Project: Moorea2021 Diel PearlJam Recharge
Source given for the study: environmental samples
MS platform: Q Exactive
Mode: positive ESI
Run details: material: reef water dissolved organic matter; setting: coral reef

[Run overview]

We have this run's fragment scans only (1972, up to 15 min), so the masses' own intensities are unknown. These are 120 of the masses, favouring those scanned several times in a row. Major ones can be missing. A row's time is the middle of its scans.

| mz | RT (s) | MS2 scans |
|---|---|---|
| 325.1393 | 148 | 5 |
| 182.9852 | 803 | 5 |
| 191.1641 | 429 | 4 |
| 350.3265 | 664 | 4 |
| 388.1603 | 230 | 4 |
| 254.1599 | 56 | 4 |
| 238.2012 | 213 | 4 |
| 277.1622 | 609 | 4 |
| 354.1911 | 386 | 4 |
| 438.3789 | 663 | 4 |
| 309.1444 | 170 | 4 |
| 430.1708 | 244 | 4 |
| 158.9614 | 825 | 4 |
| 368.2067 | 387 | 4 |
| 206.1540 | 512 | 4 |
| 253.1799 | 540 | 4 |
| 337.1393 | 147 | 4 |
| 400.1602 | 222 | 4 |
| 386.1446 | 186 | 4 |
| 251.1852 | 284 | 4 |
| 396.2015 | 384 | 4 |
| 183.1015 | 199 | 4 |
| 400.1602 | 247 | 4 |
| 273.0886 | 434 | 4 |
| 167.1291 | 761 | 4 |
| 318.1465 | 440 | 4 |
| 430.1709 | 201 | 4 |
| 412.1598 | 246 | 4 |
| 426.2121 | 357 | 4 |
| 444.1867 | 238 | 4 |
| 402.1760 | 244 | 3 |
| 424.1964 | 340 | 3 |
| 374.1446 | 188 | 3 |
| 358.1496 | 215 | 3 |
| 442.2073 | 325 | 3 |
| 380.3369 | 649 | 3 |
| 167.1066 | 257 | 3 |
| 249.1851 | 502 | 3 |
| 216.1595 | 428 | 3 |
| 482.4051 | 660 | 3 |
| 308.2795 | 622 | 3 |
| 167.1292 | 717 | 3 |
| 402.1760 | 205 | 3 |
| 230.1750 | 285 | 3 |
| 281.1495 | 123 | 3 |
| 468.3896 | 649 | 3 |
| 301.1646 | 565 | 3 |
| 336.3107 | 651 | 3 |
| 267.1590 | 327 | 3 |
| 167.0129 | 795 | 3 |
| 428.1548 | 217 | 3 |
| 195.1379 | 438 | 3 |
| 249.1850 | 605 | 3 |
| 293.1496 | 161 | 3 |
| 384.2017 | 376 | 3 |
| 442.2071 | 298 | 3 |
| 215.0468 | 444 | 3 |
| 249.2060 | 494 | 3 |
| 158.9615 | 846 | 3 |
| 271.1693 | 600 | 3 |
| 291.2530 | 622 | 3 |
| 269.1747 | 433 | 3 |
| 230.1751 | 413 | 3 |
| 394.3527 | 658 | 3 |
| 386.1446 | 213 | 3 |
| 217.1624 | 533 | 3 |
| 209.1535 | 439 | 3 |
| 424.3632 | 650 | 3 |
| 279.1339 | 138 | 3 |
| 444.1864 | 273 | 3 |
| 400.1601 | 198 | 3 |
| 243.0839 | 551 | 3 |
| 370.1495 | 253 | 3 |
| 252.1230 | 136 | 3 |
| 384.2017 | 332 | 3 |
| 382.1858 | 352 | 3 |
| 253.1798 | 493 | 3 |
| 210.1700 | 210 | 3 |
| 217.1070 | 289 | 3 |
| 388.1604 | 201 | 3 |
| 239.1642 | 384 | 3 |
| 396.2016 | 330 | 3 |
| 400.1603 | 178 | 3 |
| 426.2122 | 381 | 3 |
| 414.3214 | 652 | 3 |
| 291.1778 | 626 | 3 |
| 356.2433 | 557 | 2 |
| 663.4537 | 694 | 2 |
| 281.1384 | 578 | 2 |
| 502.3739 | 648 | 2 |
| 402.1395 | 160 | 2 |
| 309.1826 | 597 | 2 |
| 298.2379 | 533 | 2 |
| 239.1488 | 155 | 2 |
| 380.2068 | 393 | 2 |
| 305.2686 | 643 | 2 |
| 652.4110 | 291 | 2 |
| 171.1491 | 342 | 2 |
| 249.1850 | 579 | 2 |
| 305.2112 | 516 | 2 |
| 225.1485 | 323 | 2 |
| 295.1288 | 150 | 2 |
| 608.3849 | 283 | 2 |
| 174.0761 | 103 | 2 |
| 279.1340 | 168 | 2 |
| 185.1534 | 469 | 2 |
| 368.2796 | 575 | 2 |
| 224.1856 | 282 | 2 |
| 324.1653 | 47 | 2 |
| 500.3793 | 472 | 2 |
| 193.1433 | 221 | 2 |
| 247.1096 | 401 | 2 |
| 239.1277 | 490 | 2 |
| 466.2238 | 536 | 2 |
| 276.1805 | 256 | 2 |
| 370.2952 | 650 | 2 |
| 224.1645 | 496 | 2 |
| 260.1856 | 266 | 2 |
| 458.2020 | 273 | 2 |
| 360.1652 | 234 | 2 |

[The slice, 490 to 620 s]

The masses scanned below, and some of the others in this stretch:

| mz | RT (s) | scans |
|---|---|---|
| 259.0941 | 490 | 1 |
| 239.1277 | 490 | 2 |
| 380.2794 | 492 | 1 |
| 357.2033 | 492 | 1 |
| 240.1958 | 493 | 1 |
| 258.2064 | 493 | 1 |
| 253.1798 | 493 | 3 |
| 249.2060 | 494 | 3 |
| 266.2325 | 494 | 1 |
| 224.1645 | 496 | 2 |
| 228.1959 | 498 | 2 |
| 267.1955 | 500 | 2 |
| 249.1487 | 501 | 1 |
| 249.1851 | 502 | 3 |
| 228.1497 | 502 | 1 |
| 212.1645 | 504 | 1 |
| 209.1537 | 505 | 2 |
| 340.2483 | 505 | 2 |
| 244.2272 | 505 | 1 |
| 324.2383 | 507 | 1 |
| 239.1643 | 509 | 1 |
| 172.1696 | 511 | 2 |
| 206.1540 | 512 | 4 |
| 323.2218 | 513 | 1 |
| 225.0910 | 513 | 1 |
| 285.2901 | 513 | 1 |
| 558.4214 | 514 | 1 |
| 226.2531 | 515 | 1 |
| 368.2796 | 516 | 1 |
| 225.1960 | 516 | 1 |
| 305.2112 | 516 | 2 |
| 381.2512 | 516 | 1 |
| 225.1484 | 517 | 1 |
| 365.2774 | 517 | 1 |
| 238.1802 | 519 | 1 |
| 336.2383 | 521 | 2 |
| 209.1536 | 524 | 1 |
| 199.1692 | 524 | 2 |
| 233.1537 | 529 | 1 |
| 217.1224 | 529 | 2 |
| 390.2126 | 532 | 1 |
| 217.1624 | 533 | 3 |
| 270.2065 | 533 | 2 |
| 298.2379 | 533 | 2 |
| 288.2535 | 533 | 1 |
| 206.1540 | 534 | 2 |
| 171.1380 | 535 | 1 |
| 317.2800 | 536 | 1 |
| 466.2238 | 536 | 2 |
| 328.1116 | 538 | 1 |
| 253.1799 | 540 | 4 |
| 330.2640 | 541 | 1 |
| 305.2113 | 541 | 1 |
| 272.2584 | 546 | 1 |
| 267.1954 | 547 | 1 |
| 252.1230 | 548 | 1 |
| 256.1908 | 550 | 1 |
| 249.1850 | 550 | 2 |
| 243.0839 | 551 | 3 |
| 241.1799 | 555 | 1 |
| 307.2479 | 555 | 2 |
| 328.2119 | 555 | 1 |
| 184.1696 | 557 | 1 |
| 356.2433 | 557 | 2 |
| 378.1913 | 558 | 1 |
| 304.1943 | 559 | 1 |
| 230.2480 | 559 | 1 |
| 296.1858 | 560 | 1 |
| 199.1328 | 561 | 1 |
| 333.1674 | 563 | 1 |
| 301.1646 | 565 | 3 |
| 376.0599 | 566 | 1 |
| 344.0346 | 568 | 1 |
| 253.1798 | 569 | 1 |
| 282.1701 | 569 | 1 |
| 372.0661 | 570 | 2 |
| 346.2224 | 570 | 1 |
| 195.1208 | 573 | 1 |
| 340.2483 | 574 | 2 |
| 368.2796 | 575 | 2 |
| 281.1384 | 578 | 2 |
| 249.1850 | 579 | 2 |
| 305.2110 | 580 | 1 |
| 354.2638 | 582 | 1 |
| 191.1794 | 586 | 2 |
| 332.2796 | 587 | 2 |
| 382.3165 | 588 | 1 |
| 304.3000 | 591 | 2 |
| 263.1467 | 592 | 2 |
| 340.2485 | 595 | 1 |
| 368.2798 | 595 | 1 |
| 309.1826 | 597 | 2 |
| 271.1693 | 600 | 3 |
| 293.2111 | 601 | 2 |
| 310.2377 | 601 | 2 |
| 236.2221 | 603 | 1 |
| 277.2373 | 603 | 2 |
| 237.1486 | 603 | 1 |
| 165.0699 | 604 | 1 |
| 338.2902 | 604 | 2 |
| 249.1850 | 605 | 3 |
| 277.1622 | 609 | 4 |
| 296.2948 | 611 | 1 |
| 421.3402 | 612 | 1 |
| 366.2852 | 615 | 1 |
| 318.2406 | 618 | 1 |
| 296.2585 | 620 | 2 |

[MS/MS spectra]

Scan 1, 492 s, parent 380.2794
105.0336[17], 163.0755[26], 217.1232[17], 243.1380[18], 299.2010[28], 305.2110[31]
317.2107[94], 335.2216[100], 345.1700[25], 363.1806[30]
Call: C22H38NO4+; most likely C22H34O4 as [M+NH4]+. No structure assigned. Estimated probability 0.96.
Peaks: 105.0336 C7H5O+ | 163.0755 C10H11O2+ | 299.2010 C20H27O2+ | 305.2110 C19H29O3+ | 317.2107 C20H29O3+ | 335.2216 C20H31O4+

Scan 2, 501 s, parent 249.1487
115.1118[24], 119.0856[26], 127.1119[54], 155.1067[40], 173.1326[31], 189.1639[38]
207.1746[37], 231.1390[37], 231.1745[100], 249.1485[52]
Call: C15H21O3+; most likely C15H20O3 as [M+H]+. No structure assigned. Estimated probability 0.86.
Peaks: 115.1118 C7H15O+ | 119.0856 C9H11+ | 127.1119 C8H15O+ | 155.1067 C9H15O2+ | 173.1326 C13H17+ | 231.1390 C15H19O2+ | 249.1485 C15H21O3+ precursor

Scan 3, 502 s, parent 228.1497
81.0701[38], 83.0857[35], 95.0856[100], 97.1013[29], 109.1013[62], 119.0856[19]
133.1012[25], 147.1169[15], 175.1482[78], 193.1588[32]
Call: Tentative composition C14H18N3+. Estimated probability 0.76.
Peaks: 81.0701 C6H9+ | 83.0857 C6H11+ | 95.0856 C7H11+ | 97.1013 C7H13+ | 109.1013 C8H13+ | 119.0856 C9H11+ | 133.1012 C10H13+ | 147.1169 C11H15+

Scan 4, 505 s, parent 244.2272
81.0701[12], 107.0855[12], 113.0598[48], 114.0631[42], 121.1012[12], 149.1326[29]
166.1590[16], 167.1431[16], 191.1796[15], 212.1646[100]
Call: Composition C14H30NO2+; not identified further. A better scan would help confirm this. Estimated probability 0.95.
Peaks: 81.0701 C6H9+ | 107.0855 C8H11+ | 113.0598 C6H9O2+ | 121.1012 C9H13+ | 149.1326 C11H17+ | 166.1590 C11H20N+ | 167.1431 C11H19O+ | 191.1796 C14H23+

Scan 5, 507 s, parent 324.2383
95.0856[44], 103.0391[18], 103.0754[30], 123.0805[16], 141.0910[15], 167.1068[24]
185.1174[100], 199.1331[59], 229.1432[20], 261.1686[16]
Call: C15H34NO6+; most likely C15H30O6 as [M+NH4]+. No structure assigned.

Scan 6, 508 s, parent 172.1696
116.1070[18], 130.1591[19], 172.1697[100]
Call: C10H22NO+; most likely C10H21NO as [M+H]+. No structure assigned. Estimated probability 0.99.
Candidates for C10H21NO [M+H]+, with the chance of each: N,N-Dibutylacetamide, CCCCN(CCCC)C(C)=O, p=0.39 | none of these, p=0.61
Peaks: 116.1070 C6H14NO+ | 130.1591 C8H20N+ | 172.1697 C10H22NO+ precursor

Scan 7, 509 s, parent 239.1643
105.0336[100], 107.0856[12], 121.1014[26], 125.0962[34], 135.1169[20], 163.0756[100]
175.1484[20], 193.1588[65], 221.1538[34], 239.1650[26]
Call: C14H23O3+; most likely C14H22O3 as [M+H]+. No structure assigned. Estimated probability 0.74.
Peaks: 105.0336 C7H5O+ | 107.0856 C8H11+ | 121.1014 C9H13+ | 125.0962 C8H13O+ | 135.1169 C10H15+ | 175.1484 C13H19+ | 193.1588 C13H21O+ | 221.1538 C14H21O2+ | 239.1650 C14H23O3+ precursor

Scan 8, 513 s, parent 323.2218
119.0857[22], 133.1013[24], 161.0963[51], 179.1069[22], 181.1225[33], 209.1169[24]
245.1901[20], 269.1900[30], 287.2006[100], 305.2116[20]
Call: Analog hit: aphidicolin | CC1(CO)C(O)CCC2(C)C1CCC1CC3CC12CCC3(O)CO | [M+H-H2O]+ | delta +1.9793 | +O -CH2. 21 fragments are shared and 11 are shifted. That gives C19H31O4+. The formula is firmer than the structure.
Peaks: 119.0857 C9H11+ | 133.1013 C10H13+ | 161.0963 C11H13O+ | 269.1900 C19H25O+ | 287.2006 C19H27O2+ | 305.2116 C19H29O3+

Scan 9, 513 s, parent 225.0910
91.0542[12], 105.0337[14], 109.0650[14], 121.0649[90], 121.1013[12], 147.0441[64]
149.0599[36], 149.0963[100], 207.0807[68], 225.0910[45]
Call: Composition C15H13O2+; not identified further. Estimated probability 1.00.
Peaks: 91.0542 C7H7+ | 105.0337 C7H5O+ | 109.0650 C7H9O+ | 121.0649 C8H9O+ | 147.0441 C9H7O2+ | 149.0599 C9H9O2+ | 207.0807 C15H11O+ | 225.0910 C15H13O2+ precursor

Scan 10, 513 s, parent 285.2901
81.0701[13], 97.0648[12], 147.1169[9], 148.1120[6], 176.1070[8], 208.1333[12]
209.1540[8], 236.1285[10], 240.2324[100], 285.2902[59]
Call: [M+H]+ of C17H36N2O; probably N-[3-(Dimethylamino)propyl]dodecanamide, CCCCCCCCCCCC(=O)NCCCN(C)C or a near isomer. Estimated probability 0.79.
Candidates for C17H36N2O [M+H]+, with the chance of each: N-[3-(Dimethylamino)propyl]dodecanamide, CCCCCCCCCCCC(=O)NCCCN(C)C, p=0.28 | none of these, p=0.72
Peaks: 81.0701 C6H9+ | 97.0648 C6H9O+ | 147.1169 C11H15+ | 240.2324 C15H30NO+ | 285.2902 C17H37N2O+ precursor

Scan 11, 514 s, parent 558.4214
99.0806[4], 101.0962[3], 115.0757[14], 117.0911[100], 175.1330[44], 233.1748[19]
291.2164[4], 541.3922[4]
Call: [M+NH4]+ of C27H56O10; best candidate, uncertain: PPG (9), CC(O)COC(C)COC(C)COC(C)COC(C)COC(C)COC(C)COC(C)COC(C)CO. Estimated probability 0.67.
Candidates for C27H56O10 [M+NH4]+, with the chance of each: PPG (9), CC(O)COC(C)COC(C)COC(C)COC(C)COC(C)COC(C)COC(C)COC(C)CO, p=0.67 | none of these, p=0.33
Peaks: 115.0757 C6H11O2+ | 117.0911 C6H13O2+ | 175.1330 C9H19O3+ | 233.1748 C12H25O4+

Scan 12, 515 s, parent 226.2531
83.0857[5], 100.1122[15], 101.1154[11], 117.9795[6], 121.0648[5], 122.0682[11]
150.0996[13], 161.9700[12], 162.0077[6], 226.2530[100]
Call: C15H32N+; most likely C15H31N as [M+H]+. No structure assigned.

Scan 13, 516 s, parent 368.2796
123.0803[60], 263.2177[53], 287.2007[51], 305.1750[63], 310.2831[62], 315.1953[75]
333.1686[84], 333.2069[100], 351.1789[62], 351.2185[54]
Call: Tentative composition C21H38NO4+.

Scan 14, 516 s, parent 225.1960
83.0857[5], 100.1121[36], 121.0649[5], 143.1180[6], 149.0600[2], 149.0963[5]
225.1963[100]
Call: [M+H]+ of C13H24N2O; probably Dicyclohexylurea, O=C(NC1CCCCC1)NC1CCCCC1 or a near isomer. Estimated probability 0.77.
Candidates for C13H24N2O [M+H]+, with the chance of each: Dicyclohexylurea, O=C(NC1CCCCC1)NC1CCCCC1, p=0.49 | none of these, p=0.51
Peaks: 83.0857 C6H11+ | 100.1121 C6H14N+ | 121.0649 C8H9O+ | 143.1180 C7H15N2O+ | 225.1963 C13H25N2O+ precursor

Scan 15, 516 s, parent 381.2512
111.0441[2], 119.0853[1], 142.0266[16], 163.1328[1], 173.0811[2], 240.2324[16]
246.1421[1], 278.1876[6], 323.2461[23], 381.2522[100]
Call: Mass differences fit C2H8NO4P to 240.2324. Small ions: 173.0811 C8H13O4+, 163.1328 C8H19O3+, 119.0853 C9H11+, 111.0441 C6H7O2+. No confident formula. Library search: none.

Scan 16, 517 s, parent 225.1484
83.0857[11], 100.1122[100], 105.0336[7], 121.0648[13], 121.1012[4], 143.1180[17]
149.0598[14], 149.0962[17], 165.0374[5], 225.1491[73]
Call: C13H21O3+; most likely C13H20O3 as [M+H]+. No structure assigned.

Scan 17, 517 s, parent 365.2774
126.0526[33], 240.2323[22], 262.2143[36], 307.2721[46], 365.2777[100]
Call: [M+Na]+ of C19H38N2O3: Lauramidopropyl betaine, CCCCCCCCCCCC(=O)NCCC[N+](C)(C)CC(=O)[O-], or an isomer much like it. Estimated probability 0.94.
Peaks: 126.0526 C4H9NNaO2+ | 240.2323 C15H30NO+ | 262.2143 C15H29NNaO+ | 307.2721 C17H36N2NaO+ | 365.2777 C19H38N2NaO3+ precursor

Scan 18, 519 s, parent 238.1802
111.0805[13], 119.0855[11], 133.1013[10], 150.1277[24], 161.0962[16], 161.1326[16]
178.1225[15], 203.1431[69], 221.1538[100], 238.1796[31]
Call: Composition C14H24NO2+; not identified further. Estimated probability 0.98.
Peaks: 111.0805 C7H11O+ | 119.0855 C9H11+ | 133.1013 C10H13+ | 150.1277 C10H16N+ | 161.0962 C11H13O+ | 161.1326 C12H17+ | 178.1225 C11H16NO+ | 203.1431 C14H19O+ | 221.1538 C14H21O2+ | 238.1796 C14H24NO2+ precursor

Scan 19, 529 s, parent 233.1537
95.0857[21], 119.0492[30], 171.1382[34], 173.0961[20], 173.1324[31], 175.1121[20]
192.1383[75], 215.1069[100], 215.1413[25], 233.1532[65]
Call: Composition C15H21O2+; not identified further. Estimated probability 1.00.
Peaks: 95.0857 C7H11+ | 119.0492 C8H7O+ | 173.0961 C12H13O+ | 173.1324 C13H17+ | 175.1121 C12H15O+ | 233.1532 C15H21O2+ precursor

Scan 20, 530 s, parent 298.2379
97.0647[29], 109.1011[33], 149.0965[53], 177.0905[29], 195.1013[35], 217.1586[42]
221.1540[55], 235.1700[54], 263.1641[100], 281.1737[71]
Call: Tentative composition C17H32NO3+. Estimated probability 0.65.
Peaks: 97.0647 C6H9O+ | 109.1011 C8H13+ | 149.0965 C10H13O+ | 217.1586 C15H21O+ | 221.1540 C14H21O2+ | 235.1700 C15H23O2+

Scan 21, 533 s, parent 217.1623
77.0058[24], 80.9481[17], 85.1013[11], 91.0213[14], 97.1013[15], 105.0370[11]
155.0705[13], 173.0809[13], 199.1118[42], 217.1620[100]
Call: Tentative composition C12H25OS+. The call may need more than this one scan.

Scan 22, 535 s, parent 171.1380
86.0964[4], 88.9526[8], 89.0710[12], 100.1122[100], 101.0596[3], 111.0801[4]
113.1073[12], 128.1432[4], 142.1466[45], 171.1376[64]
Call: C10H19O2+; most likely C10H18O2 as [M+H]+. No structure assigned. Much of the strong signal is not assigned to this ion.

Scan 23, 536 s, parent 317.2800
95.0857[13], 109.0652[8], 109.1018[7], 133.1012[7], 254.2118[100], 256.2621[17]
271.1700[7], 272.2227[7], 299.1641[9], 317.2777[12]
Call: Small ions: 109.0652 C7H9O+, 95.0857 C7H11+. Formula candidates: C17H37N2O3+, score 0.35. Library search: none.

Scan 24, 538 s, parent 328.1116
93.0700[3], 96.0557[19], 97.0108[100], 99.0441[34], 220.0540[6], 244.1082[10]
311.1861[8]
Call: Tentative composition C17H18N3O2S+. Estimated probability 0.57.
Candidates for C17H17N3O2S [M+H]+, with the chance of each: Cc1ccc(OCC(=O)N(Cc2cccs2)c2ccn[nH]2)cc1, p=0.13 | none of these, p=0.87
Peaks: 96.0557 C4H6N3+ | 97.0108 C5H5S+ | 99.0441 C5H7O2+ | 220.0540 C10H10N3OS+ | 244.1082 C13H14N3O2+

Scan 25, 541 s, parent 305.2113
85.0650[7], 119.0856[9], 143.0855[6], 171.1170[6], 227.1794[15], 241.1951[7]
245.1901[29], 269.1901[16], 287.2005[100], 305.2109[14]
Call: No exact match. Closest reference: 17alpha-hydroxyprogesterone, CC(=O)C1(O)CCC2C3CC=C4CC(=O)CCC4(C)C3CCC21C ([M+H]+ 331.2268), shifted by -26.0157 (-C2H2). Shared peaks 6, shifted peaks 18. Ion C19H29O3+, neutral C19H28O3. The formula is firmer than the structure.
Peaks: 119.0856 C9H11+ | 171.1170 C13H15+ | 227.1794 C17H23+ | 241.1951 C18H25+ | 245.1901 C17H25O+ | 269.1901 C19H25O+ | 287.2005 C19H27O2+ | 305.2109 C19H29O3+ precursor

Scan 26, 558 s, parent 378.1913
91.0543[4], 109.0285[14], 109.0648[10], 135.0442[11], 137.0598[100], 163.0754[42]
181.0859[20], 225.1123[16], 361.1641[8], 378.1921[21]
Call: Composition C20H28NO6+; not identified further. Estimated probability 1.00.
Peaks: 91.0543 C7H7+ | 109.0285 C6H5O2+ | 109.0648 C7H9O+ | 135.0442 C8H7O2+ | 137.0598 C8H9O2+ | 163.0754 C10H11O2+ | 181.0859 C10H13O3+ | 225.1123 C12H17O4+ | 361.1641 C20H25O6+ | 378.1921 C20H28NO6+ precursor

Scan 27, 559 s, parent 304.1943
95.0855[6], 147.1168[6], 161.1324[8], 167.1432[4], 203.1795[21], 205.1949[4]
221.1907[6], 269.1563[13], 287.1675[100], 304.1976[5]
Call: Composition C15H30NO3S+; not identified further. Estimated probability 1.00.
Peaks: 95.0855 C7H11+ | 147.1168 C11H15+ | 161.1324 C12H17+ | 203.1795 C15H23+ | 205.1949 C15H25+ | 221.1907 C15H25O+ | 269.1563 C15H25O2S+ | 287.1675 C15H27O3S+ | 304.1976 C15H30NO3S+ precursor

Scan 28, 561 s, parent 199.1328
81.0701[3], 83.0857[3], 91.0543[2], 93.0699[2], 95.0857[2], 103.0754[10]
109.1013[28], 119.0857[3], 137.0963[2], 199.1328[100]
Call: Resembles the [M+H]+ spectrum of FA 9:2 (m/z 155.1067); the precursor differs by +C2H4O. (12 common, 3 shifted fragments) Ion C11H19O3+, neutral C11H18O3. Treat the relationship as a lead only.
Peaks: 81.0701 C6H9+ | 83.0857 C6H11+ | 91.0543 C7H7+ | 93.0699 C7H9+ | 95.0857 C7H11+ | 103.0754 C5H11O2+ | 109.1013 C8H13+ | 119.0857 C9H11+ | 137.0963 C9H13O+ | 199.1328 C11H19O3+ precursor

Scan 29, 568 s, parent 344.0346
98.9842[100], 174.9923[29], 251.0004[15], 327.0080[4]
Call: C9H22Cl3NO4P+; most likely C9H18Cl3O4P as [M+NH4]+. No structure assigned. Estimated probability 0.97.
Peaks: 327.0080 C9H19Cl3O4P+

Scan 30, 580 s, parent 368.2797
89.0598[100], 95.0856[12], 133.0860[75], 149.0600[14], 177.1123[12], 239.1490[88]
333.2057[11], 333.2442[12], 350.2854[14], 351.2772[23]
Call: Composition C21H38NO4+; not identified further. Estimated probability 0.93.
Peaks: 95.0856 C7H11+ | 149.0600 C9H9O2+ | 351.2772 C21H37NO3+•

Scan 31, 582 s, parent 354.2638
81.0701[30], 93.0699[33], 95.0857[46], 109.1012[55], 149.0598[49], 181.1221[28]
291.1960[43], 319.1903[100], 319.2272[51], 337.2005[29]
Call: Tentative composition C20H36NO4+. Estimated probability 0.80.
Peaks: 81.0701 C6H9+ | 93.0699 C7H9+ | 95.0857 C7H11+ | 109.1012 C8H13+ | 149.0598 C9H9O2+ | 181.1221 C11H17O2+ | 291.1960 C18H27O3+ | 319.2272 C20H31O3+

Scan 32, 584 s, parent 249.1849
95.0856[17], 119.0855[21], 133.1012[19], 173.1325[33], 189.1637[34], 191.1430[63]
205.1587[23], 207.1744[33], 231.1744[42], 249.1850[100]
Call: Composition C16H25O2+; not identified further. Estimated probability 1.00.
Peaks: 95.0856 C7H11+ | 119.0855 C9H11+ | 133.1012 C10H13+ | 173.1325 C13H17+ | 189.1637 C14H21+ | 191.1430 C13H19O+ | 205.1587 C14H21O+ | 207.1744 C14H23O+ | 231.1744 C16H23O+ | 249.1850 C16H25O2+ precursor

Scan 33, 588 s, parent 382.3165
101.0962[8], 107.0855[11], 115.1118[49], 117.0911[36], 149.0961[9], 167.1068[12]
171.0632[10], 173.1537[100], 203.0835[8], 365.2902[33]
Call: C19H44NO6+; most likely C19H40O6 as [M+NH4]+. No structure assigned. Estimated probability 0.93.
Candidates for C19H40O6 [M+NH4]+, with the chance of each: 5,8,11,14-tetramethyl-4,7,10,13,16-pentaoxaicosan-2-ol, CCCCOCC(C)OCC(C)OCC(C)OCC(C)OCC(C)O, p=0.47 | CCCCOC(C)COC(C)COC(C)COC(C)COC(C)CO, p=0.11 | CC(C)COC(C)COC(C)COC(C)COC(C)COC(C)CO, p=0.09 | none of these, p=0.33
Peaks: 101.0962 C6H13O+ | 107.0855 C8H11+ | 115.1118 C7H15O+ | 117.0911 C6H13O2+ | 149.0961 C10H13O+ | 167.1068 C10H15O2+ | 173.1537 C10H21O2+ | 365.2902 C19H41O6+

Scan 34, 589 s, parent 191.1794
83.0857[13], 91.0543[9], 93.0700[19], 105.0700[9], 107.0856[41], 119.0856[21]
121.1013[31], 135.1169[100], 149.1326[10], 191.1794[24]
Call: Composition C14H23+; not identified further. May be an in-source fragment. Estimated probability 1.00.
Peaks: 83.0857 C6H11+ | 91.0543 C7H7+ | 93.0700 C7H9+ | 105.0700 C8H9+ | 107.0856 C8H11+ | 119.0856 C9H11+ | 121.1013 C9H13+ | 135.1169 C10H15+ | 149.1326 C11H17+ | 191.1794 C14H23+ precursor

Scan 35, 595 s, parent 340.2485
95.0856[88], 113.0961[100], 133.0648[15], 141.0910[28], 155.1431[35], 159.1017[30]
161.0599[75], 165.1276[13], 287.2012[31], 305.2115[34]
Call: C19H34NO4+; most likely C19H30O4 as [M+NH4]+. No structure assigned. Estimated probability 0.90.
Peaks: 95.0856 C7H11+ | 113.0961 C7H13O+ | 133.0648 C9H9O+ | 141.0910 C8H13O2+ | 155.1431 C10H19O+ | 159.1017 C8H15O3+ | 161.0599 C10H9O2+ | 165.1276 C11H17O+ | 287.2012 C19H27O2+ | 305.2115 C19H29O3+

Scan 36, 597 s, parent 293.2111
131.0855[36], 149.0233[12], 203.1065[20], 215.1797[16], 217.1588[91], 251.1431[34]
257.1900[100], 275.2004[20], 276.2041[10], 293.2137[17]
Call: Composition C18H29O3+; not identified further. Estimated probability 1.00.
Peaks: 131.0855 C10H11+ | 215.1797 C16H23+ | 217.1588 C15H21O+ | 257.1900 C18H25O+ | 275.2004 C18H27O2+ | 293.2137 C18H29O3+ precursor

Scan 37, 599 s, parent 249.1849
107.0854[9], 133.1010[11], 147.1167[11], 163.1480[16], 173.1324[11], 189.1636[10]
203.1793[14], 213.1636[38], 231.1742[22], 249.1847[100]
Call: C16H25O2+; most likely C16H24O2 as [M+H]+. No structure assigned. Estimated probability 0.77.
Peaks: 107.0854 C8H11+ | 133.1010 C10H13+ | 147.1167 C11H15+ | 163.1480 C12H19+ | 173.1324 C13H17+ | 189.1636 C14H21+ | 203.1793 C15H23+ | 213.1636 C16H21+ | 231.1742 C16H23O+ | 249.1847 C16H25O2+ precursor

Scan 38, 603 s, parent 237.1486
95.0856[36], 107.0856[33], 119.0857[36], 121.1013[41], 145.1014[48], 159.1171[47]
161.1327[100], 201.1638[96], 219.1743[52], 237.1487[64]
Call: Composition C14H21O3+; not identified further. Estimated probability 1.00.
Peaks: 95.0856 C7H11+ | 107.0856 C8H11+ | 119.0857 C9H11+ | 121.1013 C9H13+ | 145.1014 C11H13+ | 159.1171 C12H15+ | 161.1327 C12H17+ | 237.1487 C14H21O3+ precursor

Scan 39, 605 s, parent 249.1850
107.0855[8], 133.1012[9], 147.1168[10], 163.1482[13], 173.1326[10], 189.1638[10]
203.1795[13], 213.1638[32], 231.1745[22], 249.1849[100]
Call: Composition C16H25O2+; not identified further. Estimated probability 1.00.
Peaks: 107.0855 C8H11+ | 133.1012 C10H13+ | 147.1168 C11H15+ | 163.1482 C12H19+ | 173.1326 C13H17+ | 189.1638 C14H21+ | 203.1795 C15H23+ | 213.1638 C16H21+ | 231.1745 C16H23O+ | 249.1849 C16H25O2+ precursor

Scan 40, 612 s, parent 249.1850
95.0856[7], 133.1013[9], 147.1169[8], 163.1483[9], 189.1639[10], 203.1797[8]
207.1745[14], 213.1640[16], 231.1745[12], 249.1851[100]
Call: Composition C16H25O2+; not identified further. Estimated probability 1.00.
Peaks: 95.0856 C7H11+ | 133.1013 C10H13+ | 147.1169 C11H15+ | 163.1483 C12H19+ | 189.1639 C14H21+ | 203.1797 C15H23+ | 207.1745 C14H23O+ | 213.1640 C16H21+ | 231.1745 C16H23O+ | 249.1851 C16H25O2+ precursor

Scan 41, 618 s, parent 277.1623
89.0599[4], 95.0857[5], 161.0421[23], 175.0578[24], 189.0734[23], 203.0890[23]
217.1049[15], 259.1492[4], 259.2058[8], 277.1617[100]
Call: Composition C17H25OS+; not identified further. Estimated probability 0.91.
Peaks: 95.0857 C7H11+ | 161.0421 C10H9S+ | 175.0578 C11H11S+ | 189.0734 C12H13S+ | 203.0890 C13H15S+ | 217.1049 C14H17S+ | 277.1617 C17H25OS+ precursor

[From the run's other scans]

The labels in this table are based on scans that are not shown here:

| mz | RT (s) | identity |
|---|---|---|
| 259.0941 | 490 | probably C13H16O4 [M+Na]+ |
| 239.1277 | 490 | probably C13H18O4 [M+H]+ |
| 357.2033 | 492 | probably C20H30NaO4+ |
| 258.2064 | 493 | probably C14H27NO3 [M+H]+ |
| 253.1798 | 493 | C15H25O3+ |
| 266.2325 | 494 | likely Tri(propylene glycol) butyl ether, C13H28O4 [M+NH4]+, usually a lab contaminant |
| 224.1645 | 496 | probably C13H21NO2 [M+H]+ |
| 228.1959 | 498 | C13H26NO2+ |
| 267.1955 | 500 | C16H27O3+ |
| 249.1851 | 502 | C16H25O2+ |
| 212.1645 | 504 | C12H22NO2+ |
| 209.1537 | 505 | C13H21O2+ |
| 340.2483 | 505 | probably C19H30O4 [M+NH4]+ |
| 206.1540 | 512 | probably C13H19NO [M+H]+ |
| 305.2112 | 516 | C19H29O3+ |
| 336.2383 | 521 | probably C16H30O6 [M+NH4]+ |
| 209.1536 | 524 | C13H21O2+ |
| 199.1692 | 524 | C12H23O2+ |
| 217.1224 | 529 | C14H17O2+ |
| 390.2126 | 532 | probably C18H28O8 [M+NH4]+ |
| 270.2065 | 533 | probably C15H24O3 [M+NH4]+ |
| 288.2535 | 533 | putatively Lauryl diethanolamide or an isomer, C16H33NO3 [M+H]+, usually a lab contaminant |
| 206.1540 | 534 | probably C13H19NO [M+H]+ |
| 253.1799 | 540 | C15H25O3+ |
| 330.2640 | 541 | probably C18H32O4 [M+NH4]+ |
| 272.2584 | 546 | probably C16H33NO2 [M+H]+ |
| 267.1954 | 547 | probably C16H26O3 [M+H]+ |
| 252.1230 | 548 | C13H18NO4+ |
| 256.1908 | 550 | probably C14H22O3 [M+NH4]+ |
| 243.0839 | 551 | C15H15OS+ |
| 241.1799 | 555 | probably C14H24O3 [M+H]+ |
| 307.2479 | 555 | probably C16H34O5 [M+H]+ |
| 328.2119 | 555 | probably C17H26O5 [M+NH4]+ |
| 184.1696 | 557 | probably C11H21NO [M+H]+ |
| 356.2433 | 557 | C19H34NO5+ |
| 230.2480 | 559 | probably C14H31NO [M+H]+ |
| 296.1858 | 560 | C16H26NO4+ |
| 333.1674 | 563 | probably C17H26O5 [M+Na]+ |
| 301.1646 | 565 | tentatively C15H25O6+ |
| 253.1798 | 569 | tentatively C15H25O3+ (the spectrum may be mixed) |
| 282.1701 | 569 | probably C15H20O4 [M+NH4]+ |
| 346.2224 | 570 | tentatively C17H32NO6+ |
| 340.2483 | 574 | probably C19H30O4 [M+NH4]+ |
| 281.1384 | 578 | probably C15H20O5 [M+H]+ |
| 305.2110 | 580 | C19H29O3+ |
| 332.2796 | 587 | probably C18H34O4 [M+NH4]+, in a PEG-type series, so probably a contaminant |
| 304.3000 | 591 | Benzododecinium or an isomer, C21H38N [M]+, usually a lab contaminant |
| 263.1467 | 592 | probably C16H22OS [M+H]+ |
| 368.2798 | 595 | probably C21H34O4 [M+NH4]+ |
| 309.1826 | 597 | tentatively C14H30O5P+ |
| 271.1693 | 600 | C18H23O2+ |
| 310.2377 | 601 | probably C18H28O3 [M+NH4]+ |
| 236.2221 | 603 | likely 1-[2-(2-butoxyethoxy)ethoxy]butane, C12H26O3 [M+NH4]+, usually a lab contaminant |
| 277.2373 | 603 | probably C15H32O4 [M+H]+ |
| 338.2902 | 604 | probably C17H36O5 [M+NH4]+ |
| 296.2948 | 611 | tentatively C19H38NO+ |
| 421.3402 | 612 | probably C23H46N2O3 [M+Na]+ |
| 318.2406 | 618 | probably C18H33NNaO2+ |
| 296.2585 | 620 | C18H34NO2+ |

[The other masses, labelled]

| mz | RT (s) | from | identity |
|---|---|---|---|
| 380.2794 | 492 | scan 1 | probably C22H34O4 [M+NH4]+ |
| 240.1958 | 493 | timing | probably [M+H-H2O]+ of the molecule that gives 258.2064 (C14H27NO3) |
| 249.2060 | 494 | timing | probably [M+H]+ of the molecule that gives 266.2325 (likely Tri(propylene glycol) butyl ether), usually a lab contaminant |
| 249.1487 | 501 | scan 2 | probably C15H20O3 [M+H]+ |
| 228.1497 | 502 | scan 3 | tentatively C14H18N3+ |
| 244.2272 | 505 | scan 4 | probably C14H30NO2+ |
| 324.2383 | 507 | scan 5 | probably C15H30O6 [M+NH4]+ |
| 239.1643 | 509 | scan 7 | probably C14H22O3 [M+H]+ |
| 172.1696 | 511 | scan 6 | probably C10H21NO [M+H]+ |
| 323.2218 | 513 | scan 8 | C19H31O4+ |
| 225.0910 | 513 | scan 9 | C15H13O2+ |
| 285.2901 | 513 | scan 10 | likely N-[3-(Dimethylamino)propyl]dodecanamide or an isomer, C17H36N2O [M+H]+, usually a lab contaminant |
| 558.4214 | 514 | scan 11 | tentatively PPG (9), C27H56O10 [M+NH4]+, usually a lab contaminant |
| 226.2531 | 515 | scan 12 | probably C15H31N [M+H]+ |
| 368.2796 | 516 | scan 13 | tentatively C21H38NO4+ |
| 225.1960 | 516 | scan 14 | likely Dicyclohexylurea or an isomer, C13H24N2O [M+H]+, usually a lab contaminant |
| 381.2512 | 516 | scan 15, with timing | probably [M+K]+ of the molecule that gives 365.2774 (Lauramidopropyl betaine or an isomer), usually a lab contaminant |
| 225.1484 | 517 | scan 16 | probably C13H20O3 [M+H]+ |
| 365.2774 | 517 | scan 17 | Lauramidopropyl betaine or an isomer, C19H38N2O3 [M+Na]+, usually a lab contaminant |
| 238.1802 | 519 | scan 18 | C14H24NO2+ |
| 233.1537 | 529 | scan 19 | C15H21O2+ |
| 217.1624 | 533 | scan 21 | tentatively C12H25OS+ |
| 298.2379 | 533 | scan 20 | tentatively C17H32NO3+ |
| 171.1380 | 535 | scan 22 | probably C10H18O2 [M+H]+ (the spectrum may be mixed) |
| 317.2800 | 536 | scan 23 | unassigned |
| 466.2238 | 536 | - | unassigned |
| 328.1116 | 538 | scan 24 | tentatively C17H18N3O2S+ |
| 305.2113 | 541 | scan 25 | probably C19H28O3 [M+H]+ |
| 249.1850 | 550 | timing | probably [M+H-H2O]+ of the molecule that gives 267.1954 (C16H26O3) |
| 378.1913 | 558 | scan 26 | C20H28NO6+ |
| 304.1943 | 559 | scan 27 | C15H30NO3S+ |
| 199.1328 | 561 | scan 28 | probably C11H18O3 [M+H]+ |
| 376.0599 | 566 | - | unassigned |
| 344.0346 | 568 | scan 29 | probably C9H18Cl3O4P [M+NH4]+ |
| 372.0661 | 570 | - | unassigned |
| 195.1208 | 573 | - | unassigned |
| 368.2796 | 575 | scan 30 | C21H38NO4+ |
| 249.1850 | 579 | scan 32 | C16H25O2+ |
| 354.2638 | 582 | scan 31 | tentatively C20H36NO4+ |
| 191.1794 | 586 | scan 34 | C14H23+ |
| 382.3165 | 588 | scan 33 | probably C19H40O6 [M+NH4]+ |
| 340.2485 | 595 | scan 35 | probably C19H30O4 [M+NH4]+ |
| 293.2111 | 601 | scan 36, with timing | probably [M+H]+ of the molecule that gives 310.2377 (C18H28O3) |
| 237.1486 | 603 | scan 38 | C14H21O3+ |
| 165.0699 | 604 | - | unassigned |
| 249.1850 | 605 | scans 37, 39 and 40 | probably C16H24O2 [M+H]+ |
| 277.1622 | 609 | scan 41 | C17H25OS+ |
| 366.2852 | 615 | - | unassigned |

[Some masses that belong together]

- At 493 s, 2 masses probably come from one molecule, C14H27NO3: 258.2064 [M+H]+ and 240.1958 [M+H-H2O]+.
- At 494 s, 2 masses probably come from one molecule, likely Tri(propylene glycol) butyl ether (C13H28O4), usually a lab contaminant: 266.2325 [M+NH4]+ and 249.2060 [M+H]+.
- At 517 s, 2 masses probably come from one molecule, Lauramidopropyl betaine or an isomer (C19H38N2O3), usually a lab contaminant: 365.2774 [M+Na]+ and 381.2512 [M+K]+.
- At 547 s, 2 masses probably come from one molecule, C16H26O3: 267.1954 [M+H]+ and 249.1850 [M+H-H2O]+.
- At 601 s, 2 masses probably come from one molecule, C18H28O3: 310.2377 [M+NH4]+ and 293.2111 [M+H]+.